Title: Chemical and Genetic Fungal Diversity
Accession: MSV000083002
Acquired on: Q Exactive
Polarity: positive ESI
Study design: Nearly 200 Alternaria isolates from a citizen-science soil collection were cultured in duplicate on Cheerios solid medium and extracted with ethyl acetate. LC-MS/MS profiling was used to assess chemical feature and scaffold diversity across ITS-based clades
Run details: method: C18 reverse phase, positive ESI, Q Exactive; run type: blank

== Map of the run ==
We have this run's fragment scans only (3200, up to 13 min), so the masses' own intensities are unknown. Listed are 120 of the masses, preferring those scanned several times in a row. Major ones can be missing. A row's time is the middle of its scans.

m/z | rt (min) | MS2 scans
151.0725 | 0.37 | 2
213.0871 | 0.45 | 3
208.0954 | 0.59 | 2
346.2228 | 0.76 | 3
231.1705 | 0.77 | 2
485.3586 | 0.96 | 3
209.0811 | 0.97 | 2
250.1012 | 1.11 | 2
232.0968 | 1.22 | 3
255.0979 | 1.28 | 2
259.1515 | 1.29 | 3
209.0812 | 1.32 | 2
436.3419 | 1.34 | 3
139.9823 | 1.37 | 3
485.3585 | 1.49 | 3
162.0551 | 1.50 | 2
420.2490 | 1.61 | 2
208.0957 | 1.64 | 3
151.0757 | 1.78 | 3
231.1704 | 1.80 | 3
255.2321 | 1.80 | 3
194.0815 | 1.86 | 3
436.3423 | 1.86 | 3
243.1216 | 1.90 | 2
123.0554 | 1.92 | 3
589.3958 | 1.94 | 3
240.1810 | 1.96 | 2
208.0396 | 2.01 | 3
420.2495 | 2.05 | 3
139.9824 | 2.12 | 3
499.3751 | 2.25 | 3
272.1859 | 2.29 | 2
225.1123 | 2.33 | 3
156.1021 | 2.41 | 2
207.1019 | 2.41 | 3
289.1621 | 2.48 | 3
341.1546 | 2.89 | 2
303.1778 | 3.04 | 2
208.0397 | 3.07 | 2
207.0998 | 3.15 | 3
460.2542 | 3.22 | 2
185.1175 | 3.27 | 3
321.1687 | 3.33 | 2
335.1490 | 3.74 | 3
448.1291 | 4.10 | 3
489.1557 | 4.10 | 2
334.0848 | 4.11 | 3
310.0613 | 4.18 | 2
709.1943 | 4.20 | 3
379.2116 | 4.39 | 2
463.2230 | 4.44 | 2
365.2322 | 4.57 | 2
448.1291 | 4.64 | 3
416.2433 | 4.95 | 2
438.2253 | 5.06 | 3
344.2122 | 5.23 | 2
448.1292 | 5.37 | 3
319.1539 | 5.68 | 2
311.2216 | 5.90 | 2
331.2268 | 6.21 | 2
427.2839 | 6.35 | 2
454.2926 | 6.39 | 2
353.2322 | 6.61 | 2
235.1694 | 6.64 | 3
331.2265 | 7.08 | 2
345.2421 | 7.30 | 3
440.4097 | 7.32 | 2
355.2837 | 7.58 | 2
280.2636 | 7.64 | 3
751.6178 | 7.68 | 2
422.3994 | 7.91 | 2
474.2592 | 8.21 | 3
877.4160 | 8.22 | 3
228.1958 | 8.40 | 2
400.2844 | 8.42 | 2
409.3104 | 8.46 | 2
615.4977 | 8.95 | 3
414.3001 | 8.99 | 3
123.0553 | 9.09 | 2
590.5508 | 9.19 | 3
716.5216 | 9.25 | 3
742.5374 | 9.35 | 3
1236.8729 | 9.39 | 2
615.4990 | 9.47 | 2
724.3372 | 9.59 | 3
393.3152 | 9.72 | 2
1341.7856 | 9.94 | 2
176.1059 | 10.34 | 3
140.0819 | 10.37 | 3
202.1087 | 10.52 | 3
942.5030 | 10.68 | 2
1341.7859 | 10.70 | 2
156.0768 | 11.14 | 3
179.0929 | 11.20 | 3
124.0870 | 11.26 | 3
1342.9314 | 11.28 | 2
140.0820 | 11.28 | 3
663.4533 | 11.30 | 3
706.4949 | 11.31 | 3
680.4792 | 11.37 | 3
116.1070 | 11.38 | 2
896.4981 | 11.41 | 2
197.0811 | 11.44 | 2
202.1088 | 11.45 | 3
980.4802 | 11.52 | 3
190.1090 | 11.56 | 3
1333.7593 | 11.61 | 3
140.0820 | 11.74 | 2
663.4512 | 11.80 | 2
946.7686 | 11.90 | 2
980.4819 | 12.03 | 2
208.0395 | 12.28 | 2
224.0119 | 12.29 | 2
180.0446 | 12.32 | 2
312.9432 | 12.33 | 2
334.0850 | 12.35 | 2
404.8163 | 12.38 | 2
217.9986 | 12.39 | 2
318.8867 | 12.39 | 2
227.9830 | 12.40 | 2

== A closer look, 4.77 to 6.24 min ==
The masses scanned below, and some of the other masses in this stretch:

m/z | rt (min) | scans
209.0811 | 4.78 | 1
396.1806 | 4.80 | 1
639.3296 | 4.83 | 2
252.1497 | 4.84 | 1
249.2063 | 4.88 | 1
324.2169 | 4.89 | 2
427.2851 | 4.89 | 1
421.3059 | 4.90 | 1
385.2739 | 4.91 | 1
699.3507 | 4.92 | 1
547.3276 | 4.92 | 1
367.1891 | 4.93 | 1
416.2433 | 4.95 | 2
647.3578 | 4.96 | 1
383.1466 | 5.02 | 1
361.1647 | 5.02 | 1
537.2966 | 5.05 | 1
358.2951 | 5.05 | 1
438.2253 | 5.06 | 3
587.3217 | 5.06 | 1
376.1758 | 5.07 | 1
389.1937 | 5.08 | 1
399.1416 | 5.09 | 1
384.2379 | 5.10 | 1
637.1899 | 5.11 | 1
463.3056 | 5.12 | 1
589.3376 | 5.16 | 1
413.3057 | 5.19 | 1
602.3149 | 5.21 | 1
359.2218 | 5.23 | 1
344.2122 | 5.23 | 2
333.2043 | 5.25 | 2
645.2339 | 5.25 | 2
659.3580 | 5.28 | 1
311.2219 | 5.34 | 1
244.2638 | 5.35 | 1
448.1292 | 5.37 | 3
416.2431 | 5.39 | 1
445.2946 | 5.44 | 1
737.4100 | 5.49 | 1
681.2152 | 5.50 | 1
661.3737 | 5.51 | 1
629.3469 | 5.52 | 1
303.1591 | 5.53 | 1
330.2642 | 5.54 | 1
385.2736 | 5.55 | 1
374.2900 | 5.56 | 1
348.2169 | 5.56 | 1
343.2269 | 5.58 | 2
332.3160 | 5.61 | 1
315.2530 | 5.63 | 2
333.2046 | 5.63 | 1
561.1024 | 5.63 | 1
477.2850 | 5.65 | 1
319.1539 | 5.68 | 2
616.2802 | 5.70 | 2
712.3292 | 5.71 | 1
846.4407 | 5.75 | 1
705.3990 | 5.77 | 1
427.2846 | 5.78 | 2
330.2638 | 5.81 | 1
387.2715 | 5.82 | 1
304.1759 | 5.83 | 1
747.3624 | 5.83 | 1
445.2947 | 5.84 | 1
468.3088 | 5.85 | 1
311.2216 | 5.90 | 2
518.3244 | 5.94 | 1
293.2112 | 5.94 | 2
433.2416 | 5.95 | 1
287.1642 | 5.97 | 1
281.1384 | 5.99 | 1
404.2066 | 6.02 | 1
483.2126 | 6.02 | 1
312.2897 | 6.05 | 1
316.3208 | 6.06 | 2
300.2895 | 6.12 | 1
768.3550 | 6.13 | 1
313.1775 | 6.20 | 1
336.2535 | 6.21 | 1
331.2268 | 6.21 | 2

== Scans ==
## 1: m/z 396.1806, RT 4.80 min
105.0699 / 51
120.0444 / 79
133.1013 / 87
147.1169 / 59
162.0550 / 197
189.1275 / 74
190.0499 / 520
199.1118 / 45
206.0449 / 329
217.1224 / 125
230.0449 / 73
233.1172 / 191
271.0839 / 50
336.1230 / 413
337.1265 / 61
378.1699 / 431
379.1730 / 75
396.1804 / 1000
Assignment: C23H26NO5+; most likely C23H25NO5 as [M+H]+. No structure assigned. Confidence 0.78.
Peak formulas, by exact mass:
- 396.1804: C23H26NO5+ precursor
- 378.1699: C23H24NO4+ loss of H2O
- 336.1230: C20H18NO4+ loss of C3H8O
- 233.1172: C14H17O3+
- 230.0449: C12H8NO4+
- 217.1224: C14H17O2+
- 206.0449: C10H8NO4+
- 199.1118: C14H15O+
- 190.0499: C10H8NO3+
- 189.1275: C13H17O+
- 162.0550: C9H8NO2+
- 147.1169: C11H15+
- 133.1013: C10H13+
- 120.0444: C7H6NO+
- 105.0699: C8H9+

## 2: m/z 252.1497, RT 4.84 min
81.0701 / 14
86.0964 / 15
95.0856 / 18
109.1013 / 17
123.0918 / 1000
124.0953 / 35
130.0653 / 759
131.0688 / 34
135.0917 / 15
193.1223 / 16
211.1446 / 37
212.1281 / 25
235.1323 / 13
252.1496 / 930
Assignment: C16H18N3+; most likely C16H17N3 as [M+H]+. No structure assigned. Confidence 0.99.
Peak formulas, by exact mass:
- 252.1496: C16H18N3+ precursor
- 130.0653: C9H8N+
- 123.0918: C7H11N2+

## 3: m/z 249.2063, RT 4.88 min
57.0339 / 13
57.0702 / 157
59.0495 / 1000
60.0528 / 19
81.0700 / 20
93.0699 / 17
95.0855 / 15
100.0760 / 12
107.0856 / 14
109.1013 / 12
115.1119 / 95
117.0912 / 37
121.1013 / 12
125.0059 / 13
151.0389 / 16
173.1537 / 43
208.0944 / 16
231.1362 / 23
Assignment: C13H29O4+; most likely C13H28O4 as [M+H]+. No structure assigned. Confidence 0.98.
Peak formulas, by exact mass:
- 173.1537: C10H21O2+ loss of C3H8O2
- 115.1119: C7H15O+
- 59.0495: C3H7O+
- 57.0702: C4H9+
Possible structures for C13H28O4 [M+H]+ (probability):
- Tri(propylene glycol) butyl ether, CCCCOCC(C)OCC(C)OCC(C)O (0.11)
- 2-[2-(2-butoxypropoxy)propoxy]propan-1-ol, CCCCOC(C)COC(C)COC(C)CO (0.04)
- 3-[3-(3-butoxypropoxy)propoxy]propan-1-ol, CCCCOCCCOCCCOCCCO (0.03)
- something else (0.82)

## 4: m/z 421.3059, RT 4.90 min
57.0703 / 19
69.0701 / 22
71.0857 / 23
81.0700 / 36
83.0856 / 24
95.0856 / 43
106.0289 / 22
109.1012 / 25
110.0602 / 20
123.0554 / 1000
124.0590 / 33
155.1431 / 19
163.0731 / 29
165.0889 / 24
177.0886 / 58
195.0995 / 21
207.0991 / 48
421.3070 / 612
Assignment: Small ions: 123.0554 C6H7N2O+. Candidate ion formulas, none certain: C24H41N2O4+ 0.27.

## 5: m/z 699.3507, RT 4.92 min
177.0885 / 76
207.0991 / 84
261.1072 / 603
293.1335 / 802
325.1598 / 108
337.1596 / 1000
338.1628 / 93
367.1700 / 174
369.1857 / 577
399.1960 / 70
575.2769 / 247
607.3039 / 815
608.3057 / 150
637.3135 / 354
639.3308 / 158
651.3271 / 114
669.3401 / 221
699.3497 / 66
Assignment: Neutral losses: CH2O to 669.3401, C2H4O2 to 639.3308.

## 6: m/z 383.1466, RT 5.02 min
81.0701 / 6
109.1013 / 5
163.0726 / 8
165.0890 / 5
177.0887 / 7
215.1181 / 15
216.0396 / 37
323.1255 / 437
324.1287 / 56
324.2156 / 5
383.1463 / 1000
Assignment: C20H24NaO6+; most likely C20H24O6 as [M+Na]+. No structure assigned. Confidence 0.94.
Peak formulas, by exact mass:
- 383.1463: C20H24NaO6+ precursor
- 323.1255: C18H20NaO4+ loss of C2H4O2

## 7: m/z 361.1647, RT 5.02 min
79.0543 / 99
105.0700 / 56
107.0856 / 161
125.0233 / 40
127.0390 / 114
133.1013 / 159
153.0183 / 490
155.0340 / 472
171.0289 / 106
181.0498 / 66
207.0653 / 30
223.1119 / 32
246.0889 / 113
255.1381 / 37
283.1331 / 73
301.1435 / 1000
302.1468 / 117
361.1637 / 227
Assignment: Appears at about the same time as scan 6, and the two masses fit one molecule, C20H24O6, as [M+Na]+ there and [M+H]+ here. The ion is then C20H25O6+.
Peak formulas, by exact mass:
- 361.1637: C20H25O6+ precursor
- 301.1435: C18H21O4+ loss of C2H4O2
- 283.1331: C18H19O3+ loss of C2H6O3
- 246.0889: C14H14O4+•
- 181.0498: C9H9O4+
- 171.0289: C7H7O5+
- 155.0340: C7H7O4+
- 153.0183: C7H5O4+
- 133.1013: C10H13+
- 127.0390: C6H7O3+
- 125.0233: C6H5O3+
- 107.0856: C8H11+
- 105.0700: C8H9+
- 79.0543: C6H7+

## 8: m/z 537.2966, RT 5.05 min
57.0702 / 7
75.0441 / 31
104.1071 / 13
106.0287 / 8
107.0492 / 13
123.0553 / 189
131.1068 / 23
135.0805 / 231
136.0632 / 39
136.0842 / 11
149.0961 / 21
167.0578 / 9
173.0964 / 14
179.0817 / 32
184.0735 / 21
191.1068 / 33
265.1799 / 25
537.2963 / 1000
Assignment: Tentative composition C31H41N2O6+. Confidence 0.58.
Peak formulas, by exact mass:
- 537.2963: C31H41N2O6+ precursor
- 265.1799: C16H25O3+
- 191.1068: C12H15O2+
- 179.0817: C9H11N2O2+
- 173.0964: C12H13O+
- 149.0961: C10H13O+
- 136.0632: C7H8N2O+•
- 135.0805: C9H11O+
- 131.1068: C7H15O2+
- 123.0553: C6H7N2O+
- 107.0492: C7H7O+
- 104.1071: C5H14NO+
- 75.0441: C3H7O2+

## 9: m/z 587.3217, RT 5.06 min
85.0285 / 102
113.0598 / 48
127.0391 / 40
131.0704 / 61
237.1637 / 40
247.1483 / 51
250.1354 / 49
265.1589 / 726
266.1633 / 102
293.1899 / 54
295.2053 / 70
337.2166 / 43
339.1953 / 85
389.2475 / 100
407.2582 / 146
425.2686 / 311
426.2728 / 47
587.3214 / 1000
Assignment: The ion is C33H47O9+. Confidence 0.98.
Peak formulas, by exact mass:
- 587.3214: C33H47O9+ precursor
- 425.2686: C27H37O4+
- 407.2582: C27H35O3+
- 389.2475: C27H33O2+
- 339.1953: C22H27O3+
- 337.2166: C23H29O2+
- 295.2053: C21H27O+
- 293.1899: C21H25O+
- 265.1589: C19H21O+
- 247.1483: C19H19+
- 237.1637: C18H21+
- 131.0704: C6H11O3+
- 127.0391: C6H7O3+
- 113.0598: C6H9O2+
- 85.0285: C4H5O2+

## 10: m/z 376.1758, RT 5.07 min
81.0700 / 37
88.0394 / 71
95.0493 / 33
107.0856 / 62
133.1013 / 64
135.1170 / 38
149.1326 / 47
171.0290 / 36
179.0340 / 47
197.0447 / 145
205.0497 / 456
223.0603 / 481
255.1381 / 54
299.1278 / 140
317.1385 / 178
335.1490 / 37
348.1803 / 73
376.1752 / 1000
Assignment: The ion is C20H26NO6+. Confidence 1.00.
Peak formulas, by exact mass:
- 376.1752: C20H26NO6+ precursor
- 348.1803: C19H26NO5+ loss of CO
- 335.1490: C18H23O6+ loss of C2H3N
- 317.1385: C18H21O5+ loss of C2H5NO
- 299.1278: C18H19O4+ loss of C2H7NO2
- 255.1381: C17H19O2+
- 223.0603: C11H11O5+
- 205.0497: C11H9O4+
- 197.0447: C9H9O5+
- 179.0340: C9H7O4+
- 171.0290: C7H7O5+
- 149.1326: C11H17+
- 135.1170: C10H15+
- 133.1013: C10H13+
- 107.0856: C8H11+
- 95.0493: C6H7O+
- 88.0394: C3H6NO2+
- 81.0700: C6H9+

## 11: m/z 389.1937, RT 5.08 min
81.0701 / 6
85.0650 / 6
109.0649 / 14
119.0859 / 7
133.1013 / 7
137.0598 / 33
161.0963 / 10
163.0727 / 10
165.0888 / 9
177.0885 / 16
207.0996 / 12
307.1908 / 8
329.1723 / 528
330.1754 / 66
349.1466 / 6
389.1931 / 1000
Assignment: C20H30NaO6+; most likely C20H30O6 as [M+Na]+. No structure assigned. Confidence 0.99.
Peak formulas, by exact mass:
- 389.1931: C20H30NaO6+ precursor
- 329.1723: C18H26NaO4+ loss of C2H4O2
- 137.0598: C8H9O2+
Possible structures for C20H30O6 [M+Na]+ (probability):
- CC=CC(CC1C(=O)C=CC1(O)CCCCCCCC(=O)O)OC(C)=O (0.19)
- CCC1=C(COC(C)=O)C(=O)C(C)(C=C(C)C(OC(C)=O)C(C)CC)O1 (0.10)
- something else (0.71)

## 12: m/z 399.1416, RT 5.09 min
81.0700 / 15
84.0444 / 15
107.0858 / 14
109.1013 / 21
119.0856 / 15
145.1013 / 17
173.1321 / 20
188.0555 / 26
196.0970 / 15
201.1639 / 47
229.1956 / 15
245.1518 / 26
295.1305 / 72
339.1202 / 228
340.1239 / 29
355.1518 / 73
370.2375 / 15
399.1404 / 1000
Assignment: C20H24NaO7+; most likely C20H24O7 as [M+Na]+. No structure assigned. Confidence 0.97.
Peak formulas, by exact mass:
- 399.1404: C20H24NaO7+ precursor
- 355.1518: C19H24NaO5+ loss of CO2
- 339.1202: C18H20NaO5+ loss of C2H4O2
- 295.1305: C17H20NaO3+
- 201.1639: C15H21+
- 173.1321: C13H17+
- 145.1013: C11H13+
- 119.0856: C9H11+
- 109.1013: C8H13+
- 107.0858: C8H11+
- 81.0700: C6H9+

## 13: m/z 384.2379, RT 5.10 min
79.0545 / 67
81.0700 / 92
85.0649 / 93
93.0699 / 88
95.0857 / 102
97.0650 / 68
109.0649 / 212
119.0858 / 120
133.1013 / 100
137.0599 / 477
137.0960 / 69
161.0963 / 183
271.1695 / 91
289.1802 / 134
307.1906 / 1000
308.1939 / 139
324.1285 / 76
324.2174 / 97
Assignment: Elutes with scan 11, and the two masses fit one molecule, C20H30O6, as [M+Na]+ there and [M+NH4]+ here. The ion is then C20H34NO6+.
Peak formulas, by exact mass:
- 324.2174: C18H30NO4+ loss of C2H4O2
- 307.1906: C18H27O4+ loss of C2H7NO2
- 289.1802: C18H25O3+
- 271.1695: C18H23O2+
- 161.0963: C11H13O+
- 137.0960: C9H13O+
- 137.0599: C8H9O2+
- 133.1013: C10H13+
- 119.0858: C9H11+
- 109.0649: C7H9O+
- 97.0650: C6H9O+
- 95.0857: C7H11+
- 93.0699: C7H9+
- 85.0649: C5H9O+
- 81.0700: C6H9+
- 79.0545: C6H7+

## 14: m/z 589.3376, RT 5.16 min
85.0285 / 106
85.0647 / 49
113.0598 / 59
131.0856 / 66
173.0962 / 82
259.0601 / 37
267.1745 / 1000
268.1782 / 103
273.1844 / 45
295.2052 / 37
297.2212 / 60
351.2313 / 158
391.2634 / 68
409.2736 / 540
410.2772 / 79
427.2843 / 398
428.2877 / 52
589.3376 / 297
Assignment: C33H49O9+; most likely C33H48O9 as [M+H]+. No structure assigned. Confidence 0.89. Class: Steroids and steroid derivatives.
Peak formulas, by exact mass:
- 589.3376: C33H49O9+ precursor
- 427.2843: C27H39O4+
- 409.2736: C27H37O3+
- 391.2634: C27H35O2+
- 351.2313: C24H31O2+
- 297.2212: C21H29O+
- 273.1844: C18H25O2+
- 267.1745: C19H23O+
- 173.0962: C12H13O+
- 131.0856: C10H11+
- 113.0598: C6H9O2+
- 85.0647: C5H9O+
- 85.0285: C4H5O2+

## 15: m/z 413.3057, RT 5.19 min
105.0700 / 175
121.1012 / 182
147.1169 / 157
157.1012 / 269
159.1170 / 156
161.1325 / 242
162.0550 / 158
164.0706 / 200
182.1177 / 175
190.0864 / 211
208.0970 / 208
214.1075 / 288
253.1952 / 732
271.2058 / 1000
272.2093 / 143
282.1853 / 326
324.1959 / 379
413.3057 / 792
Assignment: C27H41O3+; most likely C27H40O3 as [M+H]+. No structure assigned. Confidence 0.80.
Peak formulas, by exact mass:
- 413.3057: C27H41O3+ precursor
- 271.2058: C19H27O+
- 253.1952: C19H25+
- 161.1325: C12H17+
- 159.1170: C12H15+
- 157.1012: C12H13+
- 147.1169: C11H15+
- 121.1012: C9H13+
- 105.0700: C8H9+
Possible structures for C27H40O3 [M+H]+ (probability):
- Episceptrumgenin, C=C1CCC2(OC1)OC1CC3C4CC=C5CC(O)CCC5(C)C4CCC3(C)C1C2C (0.16)
- C=C1CCC2(OC1)OC1CC3C4CC=C5CCCC(O)C5(C)C4CCC3(C)C1C2C (0.11)
- something else (0.73)

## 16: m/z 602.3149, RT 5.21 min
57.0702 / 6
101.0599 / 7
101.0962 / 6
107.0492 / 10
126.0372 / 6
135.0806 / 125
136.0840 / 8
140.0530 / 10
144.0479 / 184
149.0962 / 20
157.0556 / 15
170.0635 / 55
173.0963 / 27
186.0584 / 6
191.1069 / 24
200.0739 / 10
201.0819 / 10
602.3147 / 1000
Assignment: Small ions: 149.0962 C10H13O+, 135.0806 C9H11O+, 107.0492 C7H7O+. Candidate ion formulas, none certain: C33H48NO7S+ 0.10.

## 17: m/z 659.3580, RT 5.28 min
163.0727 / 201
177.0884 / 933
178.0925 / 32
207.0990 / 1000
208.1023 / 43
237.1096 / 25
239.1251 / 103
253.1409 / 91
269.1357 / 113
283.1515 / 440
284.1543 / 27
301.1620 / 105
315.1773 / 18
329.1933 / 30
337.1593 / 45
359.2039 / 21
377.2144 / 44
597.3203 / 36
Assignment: Candidate ion formulas, none certain: C35H56NaO8S+ 0.09.

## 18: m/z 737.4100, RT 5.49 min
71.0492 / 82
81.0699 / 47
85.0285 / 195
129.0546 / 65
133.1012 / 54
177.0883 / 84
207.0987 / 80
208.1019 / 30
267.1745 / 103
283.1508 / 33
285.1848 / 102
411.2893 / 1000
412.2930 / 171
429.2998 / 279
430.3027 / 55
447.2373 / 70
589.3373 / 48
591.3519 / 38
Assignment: Tentative composition C39H61O13+. This scan alone may not settle the call. Confidence 0.84.
Peak formulas, by exact mass:
- 589.3373: C33H49O9+
- 447.2373: C25H35O7+
- 429.2998: C27H41O4+
- 411.2893: C27H39O3+
- 285.1848: C19H25O2+
- 267.1745: C19H23O+
- 133.1012: C10H13+
- 129.0546: C6H9O3+
- 85.0285: C4H5O2+
- 81.0699: C6H9+
- 71.0492: C4H7O+

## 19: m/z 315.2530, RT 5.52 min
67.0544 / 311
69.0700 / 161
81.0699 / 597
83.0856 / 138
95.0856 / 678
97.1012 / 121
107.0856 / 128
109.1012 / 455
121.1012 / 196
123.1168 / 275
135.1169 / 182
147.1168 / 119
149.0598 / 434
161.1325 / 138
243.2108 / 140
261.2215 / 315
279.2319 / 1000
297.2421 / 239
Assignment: C18H35O4+; most likely C18H34O4 as [M+H]+. No structure assigned. Confidence 0.80.
Peak formulas, by exact mass:
- 297.2421: C18H33O3+ loss of H2O
- 279.2319: C18H31O2+ loss of 2 H2O
- 261.2215: C18H29O+ loss of 3 H2O
- 243.2108: C18H27+
- 161.1325: C12H17+
- 147.1168: C11H15+
- 135.1169: C10H15+
- 123.1168: C9H15+
- 121.1012: C9H13+
- 109.1012: C8H13+
- 107.0856: C8H11+
- 97.1012: C7H13+
- 95.0856: C7H11+
- 83.0856: C6H11+
- 81.0699: C6H9+
- 69.0700: C5H9+
- 67.0544: C5H7+
Possible structures for C18H34O4 [M+H]+ (probability):
- 18-hydroxy-(9,10)-epoxy-octadecanoate, O=C(O)CCCCCCCC1OC1CCCCCCCCO (0.10)
- something else (0.90)

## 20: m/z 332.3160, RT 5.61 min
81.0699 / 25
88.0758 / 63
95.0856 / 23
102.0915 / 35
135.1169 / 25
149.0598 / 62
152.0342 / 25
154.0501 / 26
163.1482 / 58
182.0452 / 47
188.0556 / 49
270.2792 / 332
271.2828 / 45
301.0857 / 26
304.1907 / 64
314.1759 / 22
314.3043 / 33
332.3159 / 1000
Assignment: The ion is C19H42NO3+. Confidence 0.97.
Peak formulas, by exact mass:
- 332.3159: C19H42NO3+ precursor
- 270.2792: C17H36NO+ loss of C2H6O2
- 163.1482: C12H19+
- 135.1169: C10H15+
- 95.0856: C7H11+
- 81.0699: C6H9+

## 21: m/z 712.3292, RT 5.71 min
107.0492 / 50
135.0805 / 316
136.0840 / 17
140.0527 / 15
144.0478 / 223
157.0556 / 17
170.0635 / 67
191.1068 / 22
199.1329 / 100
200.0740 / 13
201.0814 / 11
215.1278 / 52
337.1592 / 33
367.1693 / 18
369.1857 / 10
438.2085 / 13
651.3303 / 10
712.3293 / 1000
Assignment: Small ions: 135.0805 C9H11O+, 107.0492 C7H7O+.

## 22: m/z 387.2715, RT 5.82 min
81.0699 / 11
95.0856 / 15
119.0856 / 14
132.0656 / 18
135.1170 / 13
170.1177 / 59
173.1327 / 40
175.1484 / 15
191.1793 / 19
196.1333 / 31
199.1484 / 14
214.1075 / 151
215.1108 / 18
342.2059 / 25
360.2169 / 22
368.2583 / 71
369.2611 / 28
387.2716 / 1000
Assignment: C24H36NO3+; most likely C24H35NO3 as [M+H]+. No structure assigned. What was isolated is the M+1 isotope of that ion. Confidence 0.81.

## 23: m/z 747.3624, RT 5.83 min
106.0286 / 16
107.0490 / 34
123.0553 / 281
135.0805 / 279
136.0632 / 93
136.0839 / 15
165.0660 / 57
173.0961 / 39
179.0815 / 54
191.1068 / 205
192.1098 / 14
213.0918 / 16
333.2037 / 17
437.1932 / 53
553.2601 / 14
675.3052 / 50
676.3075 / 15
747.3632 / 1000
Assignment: Small ions: 135.0805 C9H11O+, 123.0553 C6H7N2O+, 107.0490 C7H7O+.

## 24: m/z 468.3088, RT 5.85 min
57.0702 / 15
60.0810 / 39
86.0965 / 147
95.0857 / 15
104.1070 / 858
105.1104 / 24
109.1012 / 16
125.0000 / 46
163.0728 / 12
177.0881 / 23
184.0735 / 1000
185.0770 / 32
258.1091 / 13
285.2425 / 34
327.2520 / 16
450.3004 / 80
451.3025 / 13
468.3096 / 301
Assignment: Lipid: LPC 14:0 (C22H46NO7P, [M+H]+).
Peak formulas, by exact mass:
- 468.3096: C22H47NO7P+ precursor
- 184.0735: C5H15NO4P+
- 125.0000: C2H6O4P+
- 104.1070: C5H14NO+
- 86.0965: C5H12N+

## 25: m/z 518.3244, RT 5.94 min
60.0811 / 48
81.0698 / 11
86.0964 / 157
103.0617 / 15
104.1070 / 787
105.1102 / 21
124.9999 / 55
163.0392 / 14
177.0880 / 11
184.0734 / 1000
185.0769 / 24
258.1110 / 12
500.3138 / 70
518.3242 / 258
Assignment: Lipid: LPC 18:3 (C26H48NO7P, [M+H]+).
Peak formulas, by exact mass:
- 518.3242: C26H49NO7P+ precursor
- 500.3138: C26H47NO6P+ loss of H2O
- 184.0734: C5H15NO4P+
- 124.9999: C2H6O4P+
- 104.1070: C5H14NO+
- 86.0964: C5H12N+
- 60.0811: C3H10N+

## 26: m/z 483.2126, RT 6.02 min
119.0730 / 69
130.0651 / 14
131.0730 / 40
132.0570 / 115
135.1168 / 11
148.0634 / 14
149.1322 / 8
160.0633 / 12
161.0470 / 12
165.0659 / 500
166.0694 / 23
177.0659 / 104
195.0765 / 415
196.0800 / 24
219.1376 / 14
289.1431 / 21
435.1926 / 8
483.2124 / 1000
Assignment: Tentative composition C26H31N2O7+. Confidence 0.51.
Peak formulas, by exact mass:
- 483.2124: C26H31N2O7+ precursor
- 289.1431: C17H21O4+
- 195.0765: C9H11N2O3+
- 177.0659: C9H9N2O2+
- 165.0659: C8H9N2O2+
- 132.0570: C9H8O+•
- 119.0730: C8H9N+•

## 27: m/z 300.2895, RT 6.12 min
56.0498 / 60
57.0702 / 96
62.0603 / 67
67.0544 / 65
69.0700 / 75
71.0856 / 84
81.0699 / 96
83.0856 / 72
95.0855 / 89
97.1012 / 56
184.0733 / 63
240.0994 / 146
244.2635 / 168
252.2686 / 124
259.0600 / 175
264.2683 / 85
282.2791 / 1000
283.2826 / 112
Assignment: C18H38NO2+; most likely C18H37NO2 as [M+H]+. No structure assigned. Confidence 1.00.
Peak formulas, by exact mass:
- 282.2791: C18H36NO+ loss of H2O
- 264.2683: C18H34N+ loss of 2 H2O
- 252.2686: C17H34N+ loss of CH4O2
- 244.2635: C15H34NO+ loss of C3H4O
- 97.1012: C7H13+
- 95.0855: C7H11+
- 83.0856: C6H11+
- 81.0699: C6H9+
- 71.0856: C5H11+
- 69.0700: C5H9+
- 67.0544: C5H7+
- 62.0603: C2H8NO+
- 57.0702: C4H9+
- 56.0498: C3H6N+

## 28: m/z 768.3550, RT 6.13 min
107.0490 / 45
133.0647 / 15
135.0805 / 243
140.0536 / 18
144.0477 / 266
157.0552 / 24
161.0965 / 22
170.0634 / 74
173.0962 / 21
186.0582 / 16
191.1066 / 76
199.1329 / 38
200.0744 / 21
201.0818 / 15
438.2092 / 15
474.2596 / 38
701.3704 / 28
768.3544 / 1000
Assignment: Small ions: 135.0805 C9H11O+, 107.0490 C7H7O+.

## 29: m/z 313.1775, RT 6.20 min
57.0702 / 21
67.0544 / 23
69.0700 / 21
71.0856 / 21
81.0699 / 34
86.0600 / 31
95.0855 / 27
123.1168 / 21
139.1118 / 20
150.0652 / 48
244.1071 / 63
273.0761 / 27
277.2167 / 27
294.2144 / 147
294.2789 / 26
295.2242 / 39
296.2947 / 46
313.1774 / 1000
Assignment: C18H26NaO3+; most likely C18H26O3 as [M+Na]+. No structure assigned.

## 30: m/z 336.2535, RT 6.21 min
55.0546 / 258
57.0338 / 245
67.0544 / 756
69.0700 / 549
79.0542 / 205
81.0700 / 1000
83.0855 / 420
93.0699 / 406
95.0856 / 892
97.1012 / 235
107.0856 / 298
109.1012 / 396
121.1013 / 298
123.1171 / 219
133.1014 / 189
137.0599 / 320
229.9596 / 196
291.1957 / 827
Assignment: The ion is C20H34NO3+. Confidence 1.00.
Peak formulas, by exact mass:
- 291.1957: C18H27O3+ loss of C2H7N
- 137.0599: C8H9O2+
- 133.1014: C10H13+
- 123.1171: C9H15+
- 121.1013: C9H13+
- 109.1012: C8H13+
- 107.0856: C8H11+
- 97.1012: C7H13+
- 95.0856: C7H11+
- 93.0699: C7H9+
- 83.0855: C6H11+
- 81.0700: C6H9+
- 79.0542: C6H7+
- 69.0700: C5H9+
- 67.0544: C5H7+
- 57.0338: C3H5O+
- 55.0546: C4H7+

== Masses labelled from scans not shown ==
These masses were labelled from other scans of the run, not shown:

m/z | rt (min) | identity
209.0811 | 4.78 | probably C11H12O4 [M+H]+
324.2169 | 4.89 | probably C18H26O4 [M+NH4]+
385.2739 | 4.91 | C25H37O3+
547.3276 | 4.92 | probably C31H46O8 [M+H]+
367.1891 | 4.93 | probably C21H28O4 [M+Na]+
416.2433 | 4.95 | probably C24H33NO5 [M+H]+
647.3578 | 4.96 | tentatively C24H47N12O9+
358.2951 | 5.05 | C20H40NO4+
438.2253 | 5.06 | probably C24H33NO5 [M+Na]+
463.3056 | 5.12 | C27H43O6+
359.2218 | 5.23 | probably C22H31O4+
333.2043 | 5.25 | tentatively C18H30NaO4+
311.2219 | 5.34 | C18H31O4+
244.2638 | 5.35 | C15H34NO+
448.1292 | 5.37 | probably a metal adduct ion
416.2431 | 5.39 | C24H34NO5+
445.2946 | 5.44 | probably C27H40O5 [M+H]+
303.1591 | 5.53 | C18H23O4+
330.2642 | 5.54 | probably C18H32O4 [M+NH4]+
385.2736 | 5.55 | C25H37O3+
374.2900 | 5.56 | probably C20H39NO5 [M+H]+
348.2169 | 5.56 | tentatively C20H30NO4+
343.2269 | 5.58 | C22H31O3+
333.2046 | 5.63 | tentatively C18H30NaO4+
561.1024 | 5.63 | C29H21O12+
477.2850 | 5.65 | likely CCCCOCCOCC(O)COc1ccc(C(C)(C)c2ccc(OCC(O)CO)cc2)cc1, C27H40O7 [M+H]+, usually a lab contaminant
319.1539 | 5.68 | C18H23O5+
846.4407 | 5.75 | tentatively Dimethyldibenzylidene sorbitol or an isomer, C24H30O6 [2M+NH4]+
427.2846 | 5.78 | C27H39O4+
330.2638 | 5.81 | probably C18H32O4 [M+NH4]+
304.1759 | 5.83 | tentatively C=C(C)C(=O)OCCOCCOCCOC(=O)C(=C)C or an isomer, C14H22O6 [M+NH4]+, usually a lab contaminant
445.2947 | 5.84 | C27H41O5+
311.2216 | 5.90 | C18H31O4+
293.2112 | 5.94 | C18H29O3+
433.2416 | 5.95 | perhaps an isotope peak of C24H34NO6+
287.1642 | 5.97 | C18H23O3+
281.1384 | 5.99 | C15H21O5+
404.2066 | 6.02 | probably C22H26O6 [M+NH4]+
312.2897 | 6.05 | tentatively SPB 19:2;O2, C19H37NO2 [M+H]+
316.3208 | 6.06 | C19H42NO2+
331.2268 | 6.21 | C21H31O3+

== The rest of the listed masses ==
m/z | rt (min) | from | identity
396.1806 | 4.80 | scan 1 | probably C23H25NO5 [M+H]+
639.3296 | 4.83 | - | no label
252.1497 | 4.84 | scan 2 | probably C16H17N3 [M+H]+
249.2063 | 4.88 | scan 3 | probably C13H28O4 [M+H]+
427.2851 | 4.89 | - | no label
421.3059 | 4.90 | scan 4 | no label
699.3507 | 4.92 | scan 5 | no label
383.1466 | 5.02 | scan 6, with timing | probably [M+Na]+ of the molecule that gives 361.1647 (C20H24O6)
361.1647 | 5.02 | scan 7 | probably C20H24O6 [M+H]+
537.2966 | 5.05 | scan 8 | tentatively C31H41N2O6+
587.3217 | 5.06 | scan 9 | C33H47O9+
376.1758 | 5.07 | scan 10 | C20H26NO6+
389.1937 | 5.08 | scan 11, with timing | probably [M+Na]+ of the molecule that gives 384.2379 (C20H30O6)
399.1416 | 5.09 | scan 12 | probably C20H24O7 [M+Na]+
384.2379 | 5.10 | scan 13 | probably C20H30O6 [M+NH4]+
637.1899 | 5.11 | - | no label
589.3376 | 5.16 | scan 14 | probably C33H48O9 [M+H]+
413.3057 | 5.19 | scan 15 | probably C27H40O3 [M+H]+
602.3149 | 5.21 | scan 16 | no label
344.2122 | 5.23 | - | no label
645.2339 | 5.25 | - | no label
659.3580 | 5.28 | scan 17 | no label
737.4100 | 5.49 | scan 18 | tentatively C39H61O13+
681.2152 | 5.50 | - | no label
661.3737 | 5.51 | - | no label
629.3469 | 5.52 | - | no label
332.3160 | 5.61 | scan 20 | C19H42NO3+
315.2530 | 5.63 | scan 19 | probably C18H34O4 [M+H]+
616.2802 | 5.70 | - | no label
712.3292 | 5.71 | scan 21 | no label
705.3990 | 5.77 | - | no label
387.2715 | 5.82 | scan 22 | perhaps an isotope peak of C24H36NO3+
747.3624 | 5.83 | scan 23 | no label
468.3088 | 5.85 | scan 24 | LPC 14:0, C22H46NO7P [M+H]+
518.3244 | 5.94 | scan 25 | LPC 18:3, C26H48NO7P [M+H]+
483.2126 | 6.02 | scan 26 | tentatively C26H31N2O7+
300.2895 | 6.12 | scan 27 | probably C18H37NO2 [M+H]+
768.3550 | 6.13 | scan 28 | no label
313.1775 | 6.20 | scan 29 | probably C18H26O3 [M+Na]+
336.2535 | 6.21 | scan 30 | C20H34NO3+

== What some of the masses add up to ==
- At 5.02 min, 2 masses probably come from one molecule, C20H24O6: 361.1647 [M+H]+ and 383.1466 [M+Na]+.
- At 5.10 min, 2 masses probably come from one molecule, C20H30O6: 384.2379 [M+NH4]+ and 389.1937 [M+Na]+.